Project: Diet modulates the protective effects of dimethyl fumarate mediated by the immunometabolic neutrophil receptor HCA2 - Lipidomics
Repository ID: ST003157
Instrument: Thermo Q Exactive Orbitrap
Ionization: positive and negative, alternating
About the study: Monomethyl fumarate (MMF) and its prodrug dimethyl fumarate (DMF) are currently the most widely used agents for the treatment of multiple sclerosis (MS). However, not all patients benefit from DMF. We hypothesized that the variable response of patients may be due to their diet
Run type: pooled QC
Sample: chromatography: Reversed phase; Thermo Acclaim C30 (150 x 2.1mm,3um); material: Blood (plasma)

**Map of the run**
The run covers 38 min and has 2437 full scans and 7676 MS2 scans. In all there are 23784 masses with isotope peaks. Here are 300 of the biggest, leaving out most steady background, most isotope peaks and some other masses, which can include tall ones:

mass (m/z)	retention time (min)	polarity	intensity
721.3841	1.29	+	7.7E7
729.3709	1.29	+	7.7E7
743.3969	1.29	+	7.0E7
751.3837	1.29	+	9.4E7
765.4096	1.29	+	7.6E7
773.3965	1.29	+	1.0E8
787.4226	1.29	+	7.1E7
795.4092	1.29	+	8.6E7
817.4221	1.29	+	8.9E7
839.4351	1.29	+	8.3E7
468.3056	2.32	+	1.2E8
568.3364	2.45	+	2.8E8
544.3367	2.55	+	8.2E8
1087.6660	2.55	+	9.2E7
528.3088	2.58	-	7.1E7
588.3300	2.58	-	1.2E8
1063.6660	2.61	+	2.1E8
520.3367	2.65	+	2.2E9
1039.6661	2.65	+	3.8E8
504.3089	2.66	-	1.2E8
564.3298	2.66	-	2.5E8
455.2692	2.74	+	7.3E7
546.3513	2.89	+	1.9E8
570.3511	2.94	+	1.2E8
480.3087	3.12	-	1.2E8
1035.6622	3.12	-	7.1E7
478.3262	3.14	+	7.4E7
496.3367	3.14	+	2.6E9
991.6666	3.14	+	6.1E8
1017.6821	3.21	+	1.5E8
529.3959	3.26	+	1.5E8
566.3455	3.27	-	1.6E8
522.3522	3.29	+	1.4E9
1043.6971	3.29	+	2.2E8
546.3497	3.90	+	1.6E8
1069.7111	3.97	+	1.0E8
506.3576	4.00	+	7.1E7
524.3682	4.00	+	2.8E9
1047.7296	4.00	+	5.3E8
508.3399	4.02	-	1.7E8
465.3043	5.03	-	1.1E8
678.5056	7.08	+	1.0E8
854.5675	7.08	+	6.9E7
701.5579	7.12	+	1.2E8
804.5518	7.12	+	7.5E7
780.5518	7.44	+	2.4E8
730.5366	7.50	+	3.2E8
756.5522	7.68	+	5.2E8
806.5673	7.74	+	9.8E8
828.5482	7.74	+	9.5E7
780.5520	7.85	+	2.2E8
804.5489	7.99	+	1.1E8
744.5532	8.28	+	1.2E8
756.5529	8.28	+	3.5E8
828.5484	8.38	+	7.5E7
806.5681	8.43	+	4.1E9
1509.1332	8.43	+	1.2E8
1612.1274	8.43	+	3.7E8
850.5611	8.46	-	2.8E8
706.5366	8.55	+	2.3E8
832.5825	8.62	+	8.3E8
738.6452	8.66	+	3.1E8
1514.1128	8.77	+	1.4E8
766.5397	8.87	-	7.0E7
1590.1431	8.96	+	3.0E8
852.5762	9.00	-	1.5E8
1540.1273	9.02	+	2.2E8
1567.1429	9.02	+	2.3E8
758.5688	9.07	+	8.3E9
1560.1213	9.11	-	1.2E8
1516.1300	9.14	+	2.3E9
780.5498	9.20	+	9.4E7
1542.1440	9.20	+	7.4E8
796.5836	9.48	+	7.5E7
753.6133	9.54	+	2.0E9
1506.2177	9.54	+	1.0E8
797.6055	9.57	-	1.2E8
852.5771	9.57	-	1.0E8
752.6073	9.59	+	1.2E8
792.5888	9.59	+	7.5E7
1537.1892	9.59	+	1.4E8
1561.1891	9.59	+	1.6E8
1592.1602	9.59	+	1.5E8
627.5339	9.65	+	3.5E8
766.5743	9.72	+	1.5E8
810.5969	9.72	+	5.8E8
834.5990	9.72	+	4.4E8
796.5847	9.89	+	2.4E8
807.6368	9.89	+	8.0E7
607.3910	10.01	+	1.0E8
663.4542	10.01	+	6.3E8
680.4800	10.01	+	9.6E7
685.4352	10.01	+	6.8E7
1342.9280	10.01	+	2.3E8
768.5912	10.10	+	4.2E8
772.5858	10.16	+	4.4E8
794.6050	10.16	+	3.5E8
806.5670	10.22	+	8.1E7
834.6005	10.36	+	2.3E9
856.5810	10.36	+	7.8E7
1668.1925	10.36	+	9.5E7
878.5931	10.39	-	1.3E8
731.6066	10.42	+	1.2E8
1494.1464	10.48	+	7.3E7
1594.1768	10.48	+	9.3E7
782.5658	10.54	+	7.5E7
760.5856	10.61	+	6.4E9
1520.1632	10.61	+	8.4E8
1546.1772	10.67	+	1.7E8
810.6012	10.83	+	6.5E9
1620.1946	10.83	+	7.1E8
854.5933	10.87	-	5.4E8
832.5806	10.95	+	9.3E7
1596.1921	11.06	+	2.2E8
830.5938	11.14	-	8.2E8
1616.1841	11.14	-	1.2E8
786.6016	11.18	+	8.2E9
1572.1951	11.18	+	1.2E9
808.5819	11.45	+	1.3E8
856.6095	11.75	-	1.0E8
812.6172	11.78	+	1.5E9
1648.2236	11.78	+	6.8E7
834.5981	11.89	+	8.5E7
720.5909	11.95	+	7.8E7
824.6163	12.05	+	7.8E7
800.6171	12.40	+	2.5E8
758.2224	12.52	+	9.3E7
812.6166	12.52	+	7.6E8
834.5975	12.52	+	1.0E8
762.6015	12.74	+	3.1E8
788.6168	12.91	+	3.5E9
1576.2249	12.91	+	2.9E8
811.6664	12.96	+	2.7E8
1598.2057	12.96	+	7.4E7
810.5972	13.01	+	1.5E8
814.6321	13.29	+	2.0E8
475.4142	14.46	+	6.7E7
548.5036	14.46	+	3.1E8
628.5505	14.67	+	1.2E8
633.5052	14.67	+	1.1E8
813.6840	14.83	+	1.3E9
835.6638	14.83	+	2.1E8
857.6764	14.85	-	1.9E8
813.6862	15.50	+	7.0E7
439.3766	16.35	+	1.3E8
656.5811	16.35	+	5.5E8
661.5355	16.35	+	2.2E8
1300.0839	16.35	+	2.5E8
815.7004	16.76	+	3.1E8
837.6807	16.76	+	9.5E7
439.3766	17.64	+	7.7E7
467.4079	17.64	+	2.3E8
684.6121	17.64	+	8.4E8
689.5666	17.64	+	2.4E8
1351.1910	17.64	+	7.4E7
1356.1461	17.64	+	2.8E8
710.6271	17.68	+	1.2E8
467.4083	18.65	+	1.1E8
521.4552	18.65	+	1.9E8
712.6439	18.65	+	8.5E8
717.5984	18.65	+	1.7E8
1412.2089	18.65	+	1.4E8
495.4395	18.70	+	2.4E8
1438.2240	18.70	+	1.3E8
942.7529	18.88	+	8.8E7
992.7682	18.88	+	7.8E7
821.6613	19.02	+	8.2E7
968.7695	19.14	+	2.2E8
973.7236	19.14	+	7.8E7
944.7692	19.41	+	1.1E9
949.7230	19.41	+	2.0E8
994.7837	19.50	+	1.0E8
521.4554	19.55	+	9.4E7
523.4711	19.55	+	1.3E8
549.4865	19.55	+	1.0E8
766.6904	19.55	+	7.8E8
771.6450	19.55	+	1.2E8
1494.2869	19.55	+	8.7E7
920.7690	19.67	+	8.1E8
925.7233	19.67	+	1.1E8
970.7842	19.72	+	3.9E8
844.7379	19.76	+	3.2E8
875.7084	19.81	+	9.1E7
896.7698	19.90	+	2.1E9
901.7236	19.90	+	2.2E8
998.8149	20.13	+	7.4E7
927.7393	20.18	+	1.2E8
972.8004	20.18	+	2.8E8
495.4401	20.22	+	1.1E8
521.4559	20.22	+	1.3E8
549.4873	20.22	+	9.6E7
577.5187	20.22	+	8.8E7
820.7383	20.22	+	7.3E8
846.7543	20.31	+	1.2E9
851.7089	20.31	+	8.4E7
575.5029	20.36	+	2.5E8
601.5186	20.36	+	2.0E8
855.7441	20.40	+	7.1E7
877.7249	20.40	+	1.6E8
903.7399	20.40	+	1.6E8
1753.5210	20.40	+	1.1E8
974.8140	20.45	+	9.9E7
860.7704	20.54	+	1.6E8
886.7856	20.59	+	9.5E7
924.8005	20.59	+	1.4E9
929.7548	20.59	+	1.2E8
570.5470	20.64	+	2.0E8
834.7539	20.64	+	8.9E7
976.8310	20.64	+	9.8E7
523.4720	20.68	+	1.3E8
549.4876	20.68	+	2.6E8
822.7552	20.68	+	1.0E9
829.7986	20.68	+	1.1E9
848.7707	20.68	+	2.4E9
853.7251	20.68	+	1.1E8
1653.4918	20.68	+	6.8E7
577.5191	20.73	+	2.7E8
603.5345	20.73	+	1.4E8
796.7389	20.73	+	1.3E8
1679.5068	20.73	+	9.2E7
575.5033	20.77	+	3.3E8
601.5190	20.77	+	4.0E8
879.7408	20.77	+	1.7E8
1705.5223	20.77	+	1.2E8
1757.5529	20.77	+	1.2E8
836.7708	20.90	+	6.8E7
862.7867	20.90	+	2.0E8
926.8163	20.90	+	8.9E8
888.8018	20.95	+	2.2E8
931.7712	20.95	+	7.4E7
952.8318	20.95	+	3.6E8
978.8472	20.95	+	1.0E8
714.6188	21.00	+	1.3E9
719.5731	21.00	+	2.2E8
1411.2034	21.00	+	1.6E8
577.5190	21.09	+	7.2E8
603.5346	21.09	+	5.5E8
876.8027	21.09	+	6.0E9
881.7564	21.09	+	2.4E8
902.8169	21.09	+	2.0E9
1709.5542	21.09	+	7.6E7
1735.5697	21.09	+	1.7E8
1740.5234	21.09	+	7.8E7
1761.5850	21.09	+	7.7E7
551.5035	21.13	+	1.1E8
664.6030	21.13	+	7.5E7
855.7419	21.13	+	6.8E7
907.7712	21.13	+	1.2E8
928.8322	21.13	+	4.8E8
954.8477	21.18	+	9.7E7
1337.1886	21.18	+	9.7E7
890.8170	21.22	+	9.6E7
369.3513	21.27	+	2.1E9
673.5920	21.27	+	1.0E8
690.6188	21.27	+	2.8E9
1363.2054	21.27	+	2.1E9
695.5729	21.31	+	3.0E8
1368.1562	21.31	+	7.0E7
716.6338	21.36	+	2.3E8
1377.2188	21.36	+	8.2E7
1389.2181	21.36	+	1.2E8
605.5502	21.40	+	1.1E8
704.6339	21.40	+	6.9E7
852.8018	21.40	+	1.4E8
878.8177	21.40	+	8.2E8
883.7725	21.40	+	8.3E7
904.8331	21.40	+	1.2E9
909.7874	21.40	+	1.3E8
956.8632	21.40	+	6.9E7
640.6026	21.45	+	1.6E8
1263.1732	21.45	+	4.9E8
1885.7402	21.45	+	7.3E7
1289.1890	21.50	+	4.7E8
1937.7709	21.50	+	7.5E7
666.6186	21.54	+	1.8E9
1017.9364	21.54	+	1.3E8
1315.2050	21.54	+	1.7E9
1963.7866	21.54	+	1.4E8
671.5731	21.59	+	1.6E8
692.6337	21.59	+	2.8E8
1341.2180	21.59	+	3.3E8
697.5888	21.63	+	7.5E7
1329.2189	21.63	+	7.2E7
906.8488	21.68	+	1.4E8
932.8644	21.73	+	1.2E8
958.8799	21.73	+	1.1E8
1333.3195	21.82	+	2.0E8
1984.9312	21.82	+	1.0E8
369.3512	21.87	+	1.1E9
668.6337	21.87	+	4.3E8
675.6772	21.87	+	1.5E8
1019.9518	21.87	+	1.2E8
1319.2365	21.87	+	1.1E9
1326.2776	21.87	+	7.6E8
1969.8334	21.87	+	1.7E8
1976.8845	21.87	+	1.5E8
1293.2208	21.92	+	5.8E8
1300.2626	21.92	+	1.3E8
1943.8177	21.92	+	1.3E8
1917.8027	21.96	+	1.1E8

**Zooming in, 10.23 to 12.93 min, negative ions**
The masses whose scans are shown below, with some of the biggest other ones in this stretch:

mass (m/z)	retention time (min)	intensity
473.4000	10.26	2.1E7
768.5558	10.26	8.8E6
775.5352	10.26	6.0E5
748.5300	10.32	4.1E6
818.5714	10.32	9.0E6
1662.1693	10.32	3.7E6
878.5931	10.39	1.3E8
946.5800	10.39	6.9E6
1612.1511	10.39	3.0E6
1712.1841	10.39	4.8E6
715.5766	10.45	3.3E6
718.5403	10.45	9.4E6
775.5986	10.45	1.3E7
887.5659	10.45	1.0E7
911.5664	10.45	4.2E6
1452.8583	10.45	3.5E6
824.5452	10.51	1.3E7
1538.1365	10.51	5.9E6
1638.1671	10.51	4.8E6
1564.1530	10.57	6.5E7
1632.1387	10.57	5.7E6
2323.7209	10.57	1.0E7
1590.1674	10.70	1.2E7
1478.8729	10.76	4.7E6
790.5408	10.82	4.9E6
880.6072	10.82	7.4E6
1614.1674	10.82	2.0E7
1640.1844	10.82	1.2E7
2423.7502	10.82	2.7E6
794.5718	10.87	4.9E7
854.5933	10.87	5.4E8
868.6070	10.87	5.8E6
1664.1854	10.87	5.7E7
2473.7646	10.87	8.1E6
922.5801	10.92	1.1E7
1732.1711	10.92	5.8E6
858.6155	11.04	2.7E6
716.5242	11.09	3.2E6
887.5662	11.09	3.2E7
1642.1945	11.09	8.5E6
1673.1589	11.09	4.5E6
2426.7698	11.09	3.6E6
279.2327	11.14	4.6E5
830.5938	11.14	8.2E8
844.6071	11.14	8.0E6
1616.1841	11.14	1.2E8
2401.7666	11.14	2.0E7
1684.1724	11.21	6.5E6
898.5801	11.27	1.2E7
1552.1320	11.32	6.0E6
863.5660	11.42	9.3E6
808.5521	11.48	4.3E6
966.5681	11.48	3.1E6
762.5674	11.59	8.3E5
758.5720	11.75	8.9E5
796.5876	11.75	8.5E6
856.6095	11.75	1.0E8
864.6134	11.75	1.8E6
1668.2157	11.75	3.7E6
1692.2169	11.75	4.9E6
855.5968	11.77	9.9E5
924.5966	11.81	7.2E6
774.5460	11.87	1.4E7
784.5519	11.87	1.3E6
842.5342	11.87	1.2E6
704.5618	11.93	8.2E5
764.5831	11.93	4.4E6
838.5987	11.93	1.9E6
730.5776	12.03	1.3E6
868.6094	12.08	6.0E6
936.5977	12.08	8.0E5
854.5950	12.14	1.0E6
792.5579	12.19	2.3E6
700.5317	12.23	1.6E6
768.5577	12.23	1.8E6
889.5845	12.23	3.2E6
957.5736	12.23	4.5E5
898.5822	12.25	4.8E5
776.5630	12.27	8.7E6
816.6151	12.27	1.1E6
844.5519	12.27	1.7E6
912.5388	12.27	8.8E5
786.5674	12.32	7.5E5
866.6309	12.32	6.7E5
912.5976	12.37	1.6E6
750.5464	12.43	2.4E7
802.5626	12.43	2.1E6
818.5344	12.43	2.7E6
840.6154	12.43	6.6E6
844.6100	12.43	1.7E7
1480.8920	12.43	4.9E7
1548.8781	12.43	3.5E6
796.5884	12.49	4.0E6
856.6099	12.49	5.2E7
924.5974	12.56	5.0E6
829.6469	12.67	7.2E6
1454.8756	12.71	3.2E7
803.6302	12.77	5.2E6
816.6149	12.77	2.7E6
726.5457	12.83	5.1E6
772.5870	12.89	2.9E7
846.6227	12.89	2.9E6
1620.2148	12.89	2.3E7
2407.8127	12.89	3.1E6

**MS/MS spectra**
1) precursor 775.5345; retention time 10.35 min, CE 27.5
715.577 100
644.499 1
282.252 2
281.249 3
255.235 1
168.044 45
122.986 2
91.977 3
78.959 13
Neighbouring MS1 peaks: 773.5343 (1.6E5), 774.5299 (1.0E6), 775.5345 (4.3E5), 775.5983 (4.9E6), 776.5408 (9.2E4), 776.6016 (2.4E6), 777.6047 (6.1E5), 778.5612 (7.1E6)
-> Best ion formula, uncertain: C42H78O10P-. The selected precursor is its M+2 isotope peak. The spectrum may be mixed.

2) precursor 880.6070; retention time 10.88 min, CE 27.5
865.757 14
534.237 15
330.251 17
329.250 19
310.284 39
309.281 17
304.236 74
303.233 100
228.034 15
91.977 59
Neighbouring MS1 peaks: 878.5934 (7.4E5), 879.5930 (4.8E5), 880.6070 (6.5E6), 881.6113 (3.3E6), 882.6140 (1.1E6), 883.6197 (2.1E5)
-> Likely formula C48H86NO8P ([M+HCOO]-, ion C49H87NO10P-). Estimated probability 0.87.
Peaks: 303.233 C20H31O2-; 309.281 C20H37O2-; 329.250 C22H33O2-

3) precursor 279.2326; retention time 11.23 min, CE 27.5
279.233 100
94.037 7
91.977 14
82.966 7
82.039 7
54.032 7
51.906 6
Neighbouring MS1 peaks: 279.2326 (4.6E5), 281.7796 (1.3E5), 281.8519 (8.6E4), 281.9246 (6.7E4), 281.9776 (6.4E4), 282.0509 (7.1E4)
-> Best ion formula, uncertain: C18H31O2-. Possibly formed in the source.

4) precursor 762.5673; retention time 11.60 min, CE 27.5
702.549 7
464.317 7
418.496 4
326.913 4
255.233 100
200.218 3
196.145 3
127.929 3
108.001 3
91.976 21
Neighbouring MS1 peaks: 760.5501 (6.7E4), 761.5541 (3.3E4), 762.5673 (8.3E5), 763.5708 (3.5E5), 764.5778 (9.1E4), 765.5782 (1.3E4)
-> Likely formula C40H80NO7P ([M+HCOO]-, ion C41H81NO9P-). Estimated probability 0.84. Class: Glycerophospholipids.
Peaks: 255.233 C16H31O2-; 464.317 C23H47NO6P-; 702.549 C39H77NO7P- loss of C2H4O2

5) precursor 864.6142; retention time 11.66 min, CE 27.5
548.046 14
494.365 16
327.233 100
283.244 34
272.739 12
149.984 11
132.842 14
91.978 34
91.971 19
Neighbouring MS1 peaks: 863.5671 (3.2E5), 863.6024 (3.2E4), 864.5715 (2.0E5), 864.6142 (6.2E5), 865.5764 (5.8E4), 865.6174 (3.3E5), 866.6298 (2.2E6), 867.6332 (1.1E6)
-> A weak lead: PC O-40:6, C48H86NO7P, [M+HCOO]-. Estimated probability 0.63.
Peaks: 283.244 C21H31-

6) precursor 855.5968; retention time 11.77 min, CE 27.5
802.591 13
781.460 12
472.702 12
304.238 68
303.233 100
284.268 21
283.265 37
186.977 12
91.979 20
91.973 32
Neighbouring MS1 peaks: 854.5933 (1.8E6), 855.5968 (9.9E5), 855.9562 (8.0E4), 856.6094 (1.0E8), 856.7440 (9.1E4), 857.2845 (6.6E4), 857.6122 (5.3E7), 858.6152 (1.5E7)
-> Ion formula C47H85NO10P-; adduct and structure open. The selected precursor is its M+1 isotope peak.

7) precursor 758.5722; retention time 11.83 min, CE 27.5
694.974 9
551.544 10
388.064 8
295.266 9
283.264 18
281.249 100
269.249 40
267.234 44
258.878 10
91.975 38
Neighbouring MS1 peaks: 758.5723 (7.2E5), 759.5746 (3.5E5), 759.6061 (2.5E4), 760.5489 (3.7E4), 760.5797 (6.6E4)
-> Likely formula C42H82NO8P ([M-H]-, ion C42H81NO8P-). Estimated probability 0.94.
Peaks: 267.234 C17H31O2-; 269.249 C17H33O2-; 281.249 C18H33O2-; 283.264 C18H35O2-; 295.266 C19H35O2-; 551.544 C36H71O3-

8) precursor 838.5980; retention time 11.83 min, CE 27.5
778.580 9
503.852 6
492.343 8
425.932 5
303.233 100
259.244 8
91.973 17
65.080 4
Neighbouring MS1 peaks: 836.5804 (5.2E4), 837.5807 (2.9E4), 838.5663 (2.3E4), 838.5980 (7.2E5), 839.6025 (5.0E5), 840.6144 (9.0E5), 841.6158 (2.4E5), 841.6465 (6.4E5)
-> Likely formula C46H84NO7P ([M+HCOO]-, ion C47H85NO9P-). Estimated probability 0.72.
Peaks: 259.244 C19H31-; 303.233 C20H31O2-; 492.343 C25H51NO6P-; 778.580 C45H81NO7P- loss of C2H4O2

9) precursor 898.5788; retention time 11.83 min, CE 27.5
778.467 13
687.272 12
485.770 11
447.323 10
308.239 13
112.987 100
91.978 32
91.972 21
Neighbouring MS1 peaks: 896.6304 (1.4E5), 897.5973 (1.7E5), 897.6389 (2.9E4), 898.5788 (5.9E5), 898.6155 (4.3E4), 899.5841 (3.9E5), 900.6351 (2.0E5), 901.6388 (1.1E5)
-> Best ion formula, uncertain: C46H86NNaO12P-. This ion alone may not settle the call. Estimated probability 0.69.

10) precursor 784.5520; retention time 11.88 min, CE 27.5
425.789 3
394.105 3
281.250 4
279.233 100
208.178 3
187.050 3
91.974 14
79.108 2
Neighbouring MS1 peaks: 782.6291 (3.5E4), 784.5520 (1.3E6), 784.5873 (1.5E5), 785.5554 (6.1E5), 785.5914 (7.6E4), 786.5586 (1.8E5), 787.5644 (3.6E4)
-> [M-H]- of C43H80NO9P; a weak lead is CCCCCC=CCC=CCCCCCCCC(=O)OC(COC(=O)CCCCCCCCCCCCCCC)COP(=O)(O)OCCNC(=O)CCC or something close to it. Estimated probability 0.51.
Peaks: 279.233 C18H31O2-; 281.250 C18H33O2-
Structure candidates for C43H80NO9P [M-H]-, most likely first: CCCCCC=CCC=CCCCCCCCC(=O)OC(COC(=O)CCCCCCCCCCCCCCC)COP(=O)(O)OCCNC(=O)CCC 6%; CCCCCC=CCC=CCCCCCCCC(=O)OC(COC(C)=O)COP(=O)(O)OCCNC(=O)CCCCCCCCCCCCCCCCC 6%; CCCCCC=CCC=CCCCCCCCC(=O)OCC(COP(=O)(O)OCCNC(=O)CCCCCCCCCCCCCCCCC)OC(C)=O 4%; other 84%

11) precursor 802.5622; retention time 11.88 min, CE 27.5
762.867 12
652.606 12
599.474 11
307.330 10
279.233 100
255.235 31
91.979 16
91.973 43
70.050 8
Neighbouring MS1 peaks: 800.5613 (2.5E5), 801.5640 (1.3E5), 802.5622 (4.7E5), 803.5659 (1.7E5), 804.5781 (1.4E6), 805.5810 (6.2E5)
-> Likely formula C42H80NO8P ([M+HCOO]-, ion C43H81NO10P-). Estimated probability 0.76.
Peaks: 255.235 C16H31O2-; 279.233 C18H31O2-

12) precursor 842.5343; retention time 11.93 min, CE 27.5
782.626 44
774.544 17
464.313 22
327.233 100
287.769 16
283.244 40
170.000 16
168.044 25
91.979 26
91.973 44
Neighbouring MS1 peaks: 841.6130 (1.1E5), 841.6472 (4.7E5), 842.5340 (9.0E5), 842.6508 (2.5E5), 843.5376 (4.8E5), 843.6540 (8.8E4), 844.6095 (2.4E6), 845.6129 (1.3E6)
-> Probably PE O-40:7, C45H78NO7P, as [M-H+HCOONa]-. This ion alone may not settle the call. Estimated probability 0.78.
Peaks: 170.000 C4H6NNaO3P-

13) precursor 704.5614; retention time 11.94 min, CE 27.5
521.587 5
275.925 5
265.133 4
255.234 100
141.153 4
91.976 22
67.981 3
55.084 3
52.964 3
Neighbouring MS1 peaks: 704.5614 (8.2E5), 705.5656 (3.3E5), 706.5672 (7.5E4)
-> A weak lead: PE O-34:0, C39H80NO7P, [M-H]-. Estimated probability 0.59.
Peaks: 255.234 C16H31O2-

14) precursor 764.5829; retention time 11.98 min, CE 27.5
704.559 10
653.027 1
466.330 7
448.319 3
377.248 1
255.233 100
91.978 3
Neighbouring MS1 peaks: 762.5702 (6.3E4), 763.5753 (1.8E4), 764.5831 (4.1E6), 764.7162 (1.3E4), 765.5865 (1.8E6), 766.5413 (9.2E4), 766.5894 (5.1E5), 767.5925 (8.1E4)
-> Likely formula C40H82NO7P ([M+HCOO]-, ion C41H83NO9P-). Estimated probability 0.98.
Peaks: 255.233 C16H31O2-; 466.330 C23H49NO6P-; 704.559 C39H79NO7P- loss of C2H4O2

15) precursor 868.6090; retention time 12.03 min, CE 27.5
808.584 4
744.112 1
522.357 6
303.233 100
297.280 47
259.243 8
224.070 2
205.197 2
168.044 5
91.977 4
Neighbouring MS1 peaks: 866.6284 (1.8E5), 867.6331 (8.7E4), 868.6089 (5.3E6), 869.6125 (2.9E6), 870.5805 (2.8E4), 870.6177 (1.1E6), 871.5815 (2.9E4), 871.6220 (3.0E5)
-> PC 19:0_20:4, C47H86NO8P, [M+HCOO]-; phosphatidylcholine by its class-specific fragments.
Peaks: 168.044 C4H11NO4P-; 259.243 C19H31-; 297.280 C19H37O2-; 303.233 C20H31O2-; 522.357 C26H53NO7P-; 808.584 C46H83NO8P- loss of C2H4O2

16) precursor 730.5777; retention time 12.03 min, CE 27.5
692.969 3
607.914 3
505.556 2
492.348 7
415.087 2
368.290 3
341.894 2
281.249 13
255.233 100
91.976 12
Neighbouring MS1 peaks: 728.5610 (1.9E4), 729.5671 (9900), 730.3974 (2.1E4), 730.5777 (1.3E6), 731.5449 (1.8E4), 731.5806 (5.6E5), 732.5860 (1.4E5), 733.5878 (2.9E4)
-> Likely formula C41H82NO7P ([M-H]-, ion C41H81NO7P-). Estimated probability 0.91.
Peaks: 255.233 C16H31O2-; 281.249 C18H33O2-; 492.348 C25H51NO6P-

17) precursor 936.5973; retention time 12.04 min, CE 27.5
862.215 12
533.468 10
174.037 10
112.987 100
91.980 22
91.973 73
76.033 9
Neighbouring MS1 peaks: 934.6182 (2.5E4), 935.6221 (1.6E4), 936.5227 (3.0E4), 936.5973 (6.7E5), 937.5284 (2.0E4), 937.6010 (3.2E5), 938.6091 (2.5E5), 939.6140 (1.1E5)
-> Elutes with scan 15, and together they fit one molecule, C47H86NO8P, as [M+HCOO]- there and [M+HCOO+HCOONa]- here. That would make the ion C49H88NNaO12P-.

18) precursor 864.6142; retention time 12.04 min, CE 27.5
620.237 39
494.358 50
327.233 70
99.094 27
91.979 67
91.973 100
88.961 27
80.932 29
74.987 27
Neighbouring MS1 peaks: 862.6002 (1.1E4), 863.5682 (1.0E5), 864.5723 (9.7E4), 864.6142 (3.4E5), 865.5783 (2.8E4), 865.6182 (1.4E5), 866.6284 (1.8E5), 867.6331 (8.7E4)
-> Best ion formula, uncertain: C49H87NO9P-. Much of the strong signal is not assigned to this ion.

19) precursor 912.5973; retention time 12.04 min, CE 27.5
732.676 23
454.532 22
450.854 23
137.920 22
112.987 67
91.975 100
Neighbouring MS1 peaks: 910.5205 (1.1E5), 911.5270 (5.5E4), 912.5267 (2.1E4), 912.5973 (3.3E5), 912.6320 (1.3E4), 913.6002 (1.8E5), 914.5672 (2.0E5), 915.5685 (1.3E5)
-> Best ion formula, uncertain: C47H88NNaO12P-. This ion alone may not settle the call. Estimated probability 0.60.

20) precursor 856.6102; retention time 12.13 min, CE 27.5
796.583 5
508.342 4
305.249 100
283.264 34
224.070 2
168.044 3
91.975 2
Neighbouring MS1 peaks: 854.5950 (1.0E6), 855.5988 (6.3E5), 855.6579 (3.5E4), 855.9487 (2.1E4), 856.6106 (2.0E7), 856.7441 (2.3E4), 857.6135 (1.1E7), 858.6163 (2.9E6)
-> Lipid: PC 18:0_20:3 (C46H86NO8P, [M+HCOO]-).
Peaks: 283.264 C18H35O2-; 305.249 C20H33O2-; 508.342 C25H51NO7P-; 796.583 C45H83NO8P- loss of C2H4O2

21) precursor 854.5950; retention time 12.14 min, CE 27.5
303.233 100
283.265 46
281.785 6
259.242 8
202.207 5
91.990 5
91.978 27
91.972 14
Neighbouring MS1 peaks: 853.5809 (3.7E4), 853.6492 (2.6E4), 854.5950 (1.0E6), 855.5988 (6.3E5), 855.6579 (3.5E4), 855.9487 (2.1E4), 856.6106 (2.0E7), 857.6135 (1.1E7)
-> Ion formula C47H85NO10P-; adduct and structure open. Estimated probability 0.94. Class: Glycerophospholipids. A better scan would help confirm this.
Peaks: 259.242 C19H31-; 283.265 C18H35O2-; 303.233 C20H31O2-

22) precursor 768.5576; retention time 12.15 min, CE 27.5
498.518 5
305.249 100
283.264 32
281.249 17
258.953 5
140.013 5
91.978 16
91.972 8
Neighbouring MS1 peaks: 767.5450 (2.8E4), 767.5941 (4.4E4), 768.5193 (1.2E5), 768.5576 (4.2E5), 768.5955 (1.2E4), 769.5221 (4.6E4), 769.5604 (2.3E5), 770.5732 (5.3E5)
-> phosphatidylethanolamine; PE 18:0_20:3; C43H80NO8P; [M-H]-.
Peaks: 140.013 C2H7NO4P-; 281.249 C18H33O2-; 283.264 C18H35O2-; 305.249 C20H33O2-

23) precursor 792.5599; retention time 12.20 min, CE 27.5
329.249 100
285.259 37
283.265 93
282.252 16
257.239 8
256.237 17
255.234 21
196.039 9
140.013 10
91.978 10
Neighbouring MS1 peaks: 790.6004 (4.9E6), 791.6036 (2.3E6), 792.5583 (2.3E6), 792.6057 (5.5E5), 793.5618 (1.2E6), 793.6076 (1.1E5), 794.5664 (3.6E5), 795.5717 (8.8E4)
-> Likely formula C45H80NO8P ([M-H]-, ion C45H79NO8P-). Estimated probability 0.98. Class: Glycerophospholipids.
Peaks: 140.013 C2H7NO4P-; 196.039 C5H11NO5P-; 255.234 C16H31O2-; 283.265 C18H35O2-; 285.259 C21H33-; 329.249 C22H33O2-

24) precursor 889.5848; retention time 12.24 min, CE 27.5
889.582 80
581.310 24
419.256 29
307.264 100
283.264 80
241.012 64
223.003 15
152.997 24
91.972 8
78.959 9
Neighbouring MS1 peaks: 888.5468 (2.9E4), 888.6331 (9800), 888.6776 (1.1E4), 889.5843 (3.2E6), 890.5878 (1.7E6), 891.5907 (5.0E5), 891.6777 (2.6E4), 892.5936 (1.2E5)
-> The fragments point to phosphatidylinositol: PI 18:0_20:2, C47H87O13P, [M-H]-.
Peaks: 78.959 O3P-; 152.997 C3H6O5P-; 241.012 C6H10O8P-; 283.264 C18H35O2-; 307.264 C20H35O2-; 419.256 C21H40O6P-; 581.310 C27H50O11P-; 889.582 C47H86O13P- precursor

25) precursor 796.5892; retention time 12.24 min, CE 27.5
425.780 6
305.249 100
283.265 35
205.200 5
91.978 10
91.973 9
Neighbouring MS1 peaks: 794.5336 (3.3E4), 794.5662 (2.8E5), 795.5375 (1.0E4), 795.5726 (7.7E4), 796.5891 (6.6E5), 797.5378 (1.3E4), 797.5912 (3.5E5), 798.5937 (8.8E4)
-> Likely formula C45H84NO8P ([M-H]-, ion C45H83NO8P-). Estimated probability 0.98. Class: Glycerophospholipids.
Peaks: 283.265 C18H35O2-; 305.249 C20H33O2-
Structure candidates for C45H84NO8P [M-H]-, most likely first: CCCCCCCCC=CCC=CCC=CCCCC(=O)OC(COC(=O)CCCCCCCCCCCCCCCCC)COP(=O)(O)OCCN(C)C 22%; CCCCCCCCC=CCC=CCC=CCCCC(=O)OCC(COP(=O)(O)OCCN(C)C)OC(=O)CCCCCCCCCCCCCCCCC 6%; other 72%

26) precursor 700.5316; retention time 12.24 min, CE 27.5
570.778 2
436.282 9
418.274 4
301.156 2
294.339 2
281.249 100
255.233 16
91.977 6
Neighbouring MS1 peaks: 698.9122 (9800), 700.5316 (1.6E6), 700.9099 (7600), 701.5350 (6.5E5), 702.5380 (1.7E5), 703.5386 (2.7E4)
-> Likely formula C39H76NO7P ([M-H]-, ion C39H75NO7P-). Estimated probability 0.98. Class: Glycerophospholipids.
Peaks: 255.233 C16H31O2-; 281.249 C18H33O2-; 418.274 C21H41NO5P-; 436.282 C21H43NO6P-

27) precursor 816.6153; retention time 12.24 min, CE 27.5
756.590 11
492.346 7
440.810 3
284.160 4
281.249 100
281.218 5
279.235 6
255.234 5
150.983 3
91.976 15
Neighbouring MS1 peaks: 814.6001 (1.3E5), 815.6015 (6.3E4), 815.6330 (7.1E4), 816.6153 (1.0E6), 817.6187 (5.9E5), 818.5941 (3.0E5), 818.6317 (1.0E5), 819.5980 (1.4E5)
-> Likely formula C44H86NO7P ([M+HCOO]-, ion C45H87NO9P-). Estimated probability 0.95. Class: Glycerophospholipids.
Peaks: 255.234 C16H31O2-; 279.235 C18H31O2-; 281.249 C18H33O2-; 492.346 C25H51NO6P-; 756.590 C43H83NO7P- loss of C2H4O2

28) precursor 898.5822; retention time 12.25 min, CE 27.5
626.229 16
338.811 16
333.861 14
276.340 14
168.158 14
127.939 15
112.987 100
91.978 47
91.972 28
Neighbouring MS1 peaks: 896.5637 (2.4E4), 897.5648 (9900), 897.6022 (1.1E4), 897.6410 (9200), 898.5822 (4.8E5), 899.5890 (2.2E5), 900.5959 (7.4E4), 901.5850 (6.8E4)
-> Best ion formula, uncertain: C46H84F3NO10P-. This ion alone may not settle the call. Much of the strong signal is not assigned to this ion.

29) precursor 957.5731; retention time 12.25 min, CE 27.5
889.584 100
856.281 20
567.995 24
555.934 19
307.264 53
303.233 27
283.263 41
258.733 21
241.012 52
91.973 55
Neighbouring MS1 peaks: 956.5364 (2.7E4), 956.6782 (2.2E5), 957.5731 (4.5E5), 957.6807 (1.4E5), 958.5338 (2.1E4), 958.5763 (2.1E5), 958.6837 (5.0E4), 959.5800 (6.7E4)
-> Appears at about the same time as scan 24, and the two masses fit one molecule, C47H87O13P, as [M-H]- there and [M-H+HCOONa]- here. A weak lead: PI 38:2, C47H87O13P, [M-H+HCOONa]-. This ion alone may not settle the call. Estimated probability 0.50.
Peaks: 283.263 C18H35O2-

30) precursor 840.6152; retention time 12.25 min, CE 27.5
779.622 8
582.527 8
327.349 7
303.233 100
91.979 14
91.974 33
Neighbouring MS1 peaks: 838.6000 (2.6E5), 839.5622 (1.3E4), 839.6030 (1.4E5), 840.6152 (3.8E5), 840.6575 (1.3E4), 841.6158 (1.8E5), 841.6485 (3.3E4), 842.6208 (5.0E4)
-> Likely formula C46H86NO7P ([M+HCOO]-, ion C47H87NO9P-). A better scan would help confirm this. Estimated probability 0.91.
Peaks: 303.233 C20H31O2-; 582.527 C39H68NO2-

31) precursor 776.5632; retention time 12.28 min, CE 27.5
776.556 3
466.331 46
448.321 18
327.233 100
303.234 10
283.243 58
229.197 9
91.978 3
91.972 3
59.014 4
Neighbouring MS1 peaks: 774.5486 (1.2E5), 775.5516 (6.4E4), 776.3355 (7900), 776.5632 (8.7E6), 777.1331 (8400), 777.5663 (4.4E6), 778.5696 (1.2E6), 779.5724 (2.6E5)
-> Ion formula C45H79NO7P-; adduct and structure open. Estimated probability 1.00.
Peaks: 59.014 C2H3O2-; 229.197 C17H25-; 283.243 C21H31-; 303.234 C20H31O2-; 448.321 C23H47NO5P-; 776.556 C45H79NO7P- precursor

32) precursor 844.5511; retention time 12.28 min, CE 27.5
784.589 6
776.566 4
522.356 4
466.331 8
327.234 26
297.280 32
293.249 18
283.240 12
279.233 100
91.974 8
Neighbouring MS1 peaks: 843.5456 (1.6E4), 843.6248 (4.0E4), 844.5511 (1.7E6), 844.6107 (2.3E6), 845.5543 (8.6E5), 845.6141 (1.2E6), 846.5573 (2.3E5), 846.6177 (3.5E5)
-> A weak lead: PE O-40:6, C45H80NO7P, [M-H+HCOONa]-. This ion alone may not settle the call. Estimated probability 0.53. The spectrum may be mixed.
Peaks: 297.280 C19H37O2-

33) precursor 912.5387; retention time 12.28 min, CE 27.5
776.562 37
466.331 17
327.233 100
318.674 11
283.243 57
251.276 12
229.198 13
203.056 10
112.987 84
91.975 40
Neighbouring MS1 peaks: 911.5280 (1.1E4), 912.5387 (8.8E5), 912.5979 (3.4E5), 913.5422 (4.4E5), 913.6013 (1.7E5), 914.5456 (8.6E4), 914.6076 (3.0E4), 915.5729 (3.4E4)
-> Probably PC 42:11;O, C50H78NO9P, as [M+HCOO]-. Estimated probability 0.87.
Peaks: 112.987 C4HO4-; 203.056 C8H11O6-; 229.198 C17H25-; 251.276 C18H35-; 283.243 C21H31-

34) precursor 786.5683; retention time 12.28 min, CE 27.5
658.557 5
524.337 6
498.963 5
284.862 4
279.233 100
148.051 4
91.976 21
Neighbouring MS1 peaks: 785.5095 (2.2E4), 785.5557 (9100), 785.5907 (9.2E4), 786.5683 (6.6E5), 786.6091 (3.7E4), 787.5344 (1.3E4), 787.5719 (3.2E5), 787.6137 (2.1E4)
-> A weak lead: PC O-34:3, C42H80NO7P, [M+HCOO]-. A better scan would help confirm this. Estimated probability 0.53.
Peaks: 279.233 C18H31O2-; 524.337 C25H51NO8P-; 658.557 C38H77NO5P- loss of C5H4O4

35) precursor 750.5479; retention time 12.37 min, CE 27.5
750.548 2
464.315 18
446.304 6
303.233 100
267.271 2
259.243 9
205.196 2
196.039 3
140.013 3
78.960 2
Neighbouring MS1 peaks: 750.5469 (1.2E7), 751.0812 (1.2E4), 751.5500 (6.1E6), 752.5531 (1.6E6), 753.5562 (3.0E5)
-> Likely formula C43H78NO7P ([M-H]-, ion C43H77NO7P-). Estimated probability 1.00.
Peaks: 259.243 C19H31-; 303.233 C20H31O2-; 446.304 C23H45NO5P-; 464.315 C23H47NO6P-; 750.548 C43H77NO7P- precursor

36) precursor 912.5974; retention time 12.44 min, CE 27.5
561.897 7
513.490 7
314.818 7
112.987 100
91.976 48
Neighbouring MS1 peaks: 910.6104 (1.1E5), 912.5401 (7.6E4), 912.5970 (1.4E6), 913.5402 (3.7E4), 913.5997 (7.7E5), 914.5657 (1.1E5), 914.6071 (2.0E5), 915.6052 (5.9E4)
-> Ion formula C47H88NNaO12P-; adduct and structure open. This ion alone may not settle the call. Estimated probability 0.91.
Peaks: 513.490 C32H65O4-

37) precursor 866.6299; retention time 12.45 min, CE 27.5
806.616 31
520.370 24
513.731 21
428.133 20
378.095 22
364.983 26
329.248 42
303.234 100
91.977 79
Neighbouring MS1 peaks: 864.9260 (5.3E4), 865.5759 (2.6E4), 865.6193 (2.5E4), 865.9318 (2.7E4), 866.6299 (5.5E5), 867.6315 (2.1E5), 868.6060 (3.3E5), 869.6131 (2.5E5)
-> A weak lead: PC O-40:5, C48H88NO7P, [M+HCOO]-. Estimated probability 0.59.
Peaks: 303.234 C20H31O2-; 329.248 C22H33O2-

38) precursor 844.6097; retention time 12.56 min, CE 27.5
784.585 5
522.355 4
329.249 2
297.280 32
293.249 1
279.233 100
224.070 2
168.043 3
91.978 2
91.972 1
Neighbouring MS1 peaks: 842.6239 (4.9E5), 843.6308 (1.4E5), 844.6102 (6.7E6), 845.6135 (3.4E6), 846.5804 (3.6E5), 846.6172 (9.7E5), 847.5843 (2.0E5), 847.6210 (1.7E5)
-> Lipid: PC 18:2_19:0 (C45H86NO8P, [M+HCOO]-).
Peaks: 279.233 C18H31O2-; 297.280 C19H37O2-; 784.585 C44H83NO8P- loss of C2H4O2

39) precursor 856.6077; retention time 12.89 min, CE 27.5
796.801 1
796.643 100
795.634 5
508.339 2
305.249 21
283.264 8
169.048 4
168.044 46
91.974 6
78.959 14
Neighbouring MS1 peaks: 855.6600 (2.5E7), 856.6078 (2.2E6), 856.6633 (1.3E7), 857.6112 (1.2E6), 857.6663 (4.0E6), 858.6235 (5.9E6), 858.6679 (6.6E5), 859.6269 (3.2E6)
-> Best ion formula, uncertain: C47H87NO10P-. Much of the strong signal is not assigned to this ion. The spectrum may be mixed.

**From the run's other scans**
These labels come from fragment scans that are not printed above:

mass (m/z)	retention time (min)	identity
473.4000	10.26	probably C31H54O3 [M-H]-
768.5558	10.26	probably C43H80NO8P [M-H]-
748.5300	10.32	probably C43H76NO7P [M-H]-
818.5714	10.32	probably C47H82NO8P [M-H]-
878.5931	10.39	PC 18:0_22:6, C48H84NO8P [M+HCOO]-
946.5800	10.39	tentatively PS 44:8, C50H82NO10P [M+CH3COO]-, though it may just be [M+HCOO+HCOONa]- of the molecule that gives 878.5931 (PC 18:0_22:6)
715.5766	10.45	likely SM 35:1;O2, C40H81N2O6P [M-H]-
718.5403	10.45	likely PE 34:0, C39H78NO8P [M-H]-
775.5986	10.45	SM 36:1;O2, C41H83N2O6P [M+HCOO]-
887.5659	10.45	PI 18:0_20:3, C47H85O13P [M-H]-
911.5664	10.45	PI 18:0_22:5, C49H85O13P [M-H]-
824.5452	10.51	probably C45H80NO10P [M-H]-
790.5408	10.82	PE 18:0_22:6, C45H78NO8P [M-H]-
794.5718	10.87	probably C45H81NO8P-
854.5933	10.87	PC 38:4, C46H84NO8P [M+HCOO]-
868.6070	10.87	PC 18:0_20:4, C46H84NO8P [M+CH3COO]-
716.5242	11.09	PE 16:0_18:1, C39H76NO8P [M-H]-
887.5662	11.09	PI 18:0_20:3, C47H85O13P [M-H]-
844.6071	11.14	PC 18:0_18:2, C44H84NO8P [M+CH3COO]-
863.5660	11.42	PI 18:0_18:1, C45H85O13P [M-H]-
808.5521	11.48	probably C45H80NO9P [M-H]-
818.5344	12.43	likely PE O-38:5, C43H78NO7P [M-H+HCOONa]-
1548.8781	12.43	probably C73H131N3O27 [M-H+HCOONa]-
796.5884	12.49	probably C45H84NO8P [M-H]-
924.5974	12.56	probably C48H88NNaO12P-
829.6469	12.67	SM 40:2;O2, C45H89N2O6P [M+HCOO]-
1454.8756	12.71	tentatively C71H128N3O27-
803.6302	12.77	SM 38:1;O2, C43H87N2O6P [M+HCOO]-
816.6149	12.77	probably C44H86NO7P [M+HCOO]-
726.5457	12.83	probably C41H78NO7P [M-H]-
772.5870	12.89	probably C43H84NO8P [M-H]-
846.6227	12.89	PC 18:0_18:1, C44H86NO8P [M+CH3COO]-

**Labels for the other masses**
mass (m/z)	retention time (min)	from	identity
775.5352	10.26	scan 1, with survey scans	probably an isotope peak of 774.5311
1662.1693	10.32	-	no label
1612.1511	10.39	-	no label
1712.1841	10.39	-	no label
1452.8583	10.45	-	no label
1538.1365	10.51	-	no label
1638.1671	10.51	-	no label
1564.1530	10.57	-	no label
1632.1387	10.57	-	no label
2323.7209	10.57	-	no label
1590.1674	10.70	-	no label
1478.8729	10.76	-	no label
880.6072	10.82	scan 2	probably C48H86NO8P [M+HCOO]-
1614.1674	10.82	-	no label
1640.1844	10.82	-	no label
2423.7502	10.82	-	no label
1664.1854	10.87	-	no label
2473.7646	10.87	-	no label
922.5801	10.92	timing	probably [M+HCOO+HCOONa]- of the molecule that gives 854.5933 (PC 38:4)
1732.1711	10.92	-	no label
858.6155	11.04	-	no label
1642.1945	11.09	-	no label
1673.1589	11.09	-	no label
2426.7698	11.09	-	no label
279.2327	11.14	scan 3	tentatively C18H31O2-
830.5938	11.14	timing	probably [M+HCOO]- of the molecule that gives 844.6071 (PC 18:0_18:2)
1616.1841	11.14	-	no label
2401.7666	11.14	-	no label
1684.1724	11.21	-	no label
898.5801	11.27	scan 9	tentatively C46H86NNaO12P-
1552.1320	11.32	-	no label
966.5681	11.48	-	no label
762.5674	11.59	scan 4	probably C40H80NO7P [M+HCOO]-
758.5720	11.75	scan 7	probably C42H82NO8P [M-H]-
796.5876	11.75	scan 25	probably C45H84NO8P [M-H]-
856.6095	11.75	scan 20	PC 18:0_20:3, C46H86NO8P [M+HCOO]-
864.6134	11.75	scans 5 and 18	tentatively PC O-40:6, C48H86NO7P [M+HCOO]-
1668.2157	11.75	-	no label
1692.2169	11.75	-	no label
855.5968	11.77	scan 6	perhaps an isotope peak of C47H85NO10P-
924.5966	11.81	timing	probably [M+HCOO+HCOONa]- of the molecule that gives 856.6095 (PC 18:0_20:3)
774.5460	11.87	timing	probably [M-H]- of the molecule that gives 842.5342 (likely PE O-40:7)
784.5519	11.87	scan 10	tentatively CCCCCC=CCC=CCCCCCCCC(=O)OC(COC(=O)CCCCCCCCCCCCCCC)COP(=O)(O)OCCNC(=O)CCC or an isomer, C43H80NO9P [M-H]-
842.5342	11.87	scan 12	likely PE O-40:7, C45H78NO7P [M-H+HCOONa]-
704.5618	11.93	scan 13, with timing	tentatively PE O-34:0, C39H80NO7P [M-H]-, though it may just be an in-source fragment of the molecule that gives 764.5831 (C40H82NO7P)
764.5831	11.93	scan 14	probably C40H82NO7P [M+HCOO]-
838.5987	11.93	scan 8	probably C46H84NO7P [M+HCOO]-
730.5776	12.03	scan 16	probably C41H82NO7P [M-H]-
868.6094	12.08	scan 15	PC 19:0_20:4, C47H86NO8P [M+HCOO]-
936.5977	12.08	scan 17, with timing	probably [M+HCOO+HCOONa]- of the molecule that gives 868.6094 (PC 19:0_20:4)
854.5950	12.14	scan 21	probably C47H85NO10P-
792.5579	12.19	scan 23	probably C45H80NO8P [M-H]-
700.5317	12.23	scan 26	probably C39H76NO7P [M-H]-
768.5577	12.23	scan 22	PE 18:0_20:3, C43H80NO8P [M-H]-
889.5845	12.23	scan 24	PI 18:0_20:2, C47H87O13P [M-H]-
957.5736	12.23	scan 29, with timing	probably [M-H+HCOONa]- of the molecule that gives 889.5845 (PI 18:0_20:2)
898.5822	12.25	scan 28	tentatively C46H84F3NO10P- (the spectrum may be mixed)
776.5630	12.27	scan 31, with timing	probably [M-H]- of the molecule that gives 844.5519 (tentatively PE O-40:6)
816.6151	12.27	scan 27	probably C44H86NO7P [M+HCOO]-
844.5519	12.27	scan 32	tentatively PE O-40:6, C45H80NO7P [M-H+HCOONa]- (the spectrum may be mixed)
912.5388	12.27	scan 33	likely PC 42:11;O, C50H78NO9P [M+HCOO]-
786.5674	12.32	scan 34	tentatively PC O-34:3, C42H80NO7P [M+HCOO]-
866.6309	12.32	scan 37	tentatively PC O-40:5, C48H88NO7P [M+HCOO]-
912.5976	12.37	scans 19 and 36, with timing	probably [M+HCOO+HCOONa]- of the molecule that gives 844.6100 (PC 18:2_19:0)
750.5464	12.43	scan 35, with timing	probably [M-H]- of the molecule that gives 818.5344 (likely PE O-38:5)
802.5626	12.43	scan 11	probably C42H80NO8P [M+HCOO]-
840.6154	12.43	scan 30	probably C46H86NO7P [M+HCOO]-
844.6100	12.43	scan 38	PC 18:2_19:0, C45H86NO8P [M+HCOO]-
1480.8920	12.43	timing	probably [M-H]- of the molecule that gives 1548.8781 (C73H131N3O27)
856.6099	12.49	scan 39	tentatively C47H87NO10P- (the spectrum may be mixed)
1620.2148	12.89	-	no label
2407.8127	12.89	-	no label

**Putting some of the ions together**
- At 10.87 min, 2 masses probably come from one molecule, PC 38:4 (C46H84NO8P): 854.5933 [M+HCOO]- and 922.5801 [M+HCOO+HCOONa]-.
- At 11.14 min, 2 masses probably come from one molecule, PC 18:0_18:2 (C44H84NO8P): 844.6071 [M+CH3COO]- and 830.5938 [M+HCOO]-.
- At 11.75 min, 2 masses probably come from one molecule, PC 18:0_20:3 (C46H86NO8P): 856.6095 [M+HCOO]- and 924.5966 [M+HCOO+HCOONa]-.
- At 11.87 min, 2 masses probably come from one molecule, likely PE O-40:7 (C45H78NO7P): 842.5342 [M-H+HCOONa]- and 774.5460 [M-H]-.
- At 12.08 min, 2 masses probably come from one molecule, PC 19:0_20:4 (C47H86NO8P): 868.6094 [M+HCOO]- and 936.5977 [M+HCOO+HCOONa]-.
- At 12.23 min, 2 masses probably come from one molecule, PI 18:0_20:2 (C47H87O13P): 889.5845 [M-H]- and 957.5736 [M-H+HCOONa]-.
- At 12.27 min, 2 masses probably come from one molecule, tentatively PE O-40:6 (C45H80NO7P): 844.5519 [M-H+HCOONa]- and 776.5630 [M-H]-.
- At 12.43 min, 2 masses probably come from one molecule, PC 18:2_19:0 (C45H86NO8P): 844.6100 [M+HCOO]- and 912.5976 [M+HCOO+HCOONa]-.
- At 12.43 min, 2 masses probably come from one molecule, likely PE O-38:5 (C43H78NO7P): 818.5344 [M-H+HCOONa]- and 750.5464 [M-H]-.
- At 12.43 min, 2 masses probably come from one molecule, C73H131N3O27: 1548.8781 [M-H+HCOONa]- and 1480.8920 [M-H]-.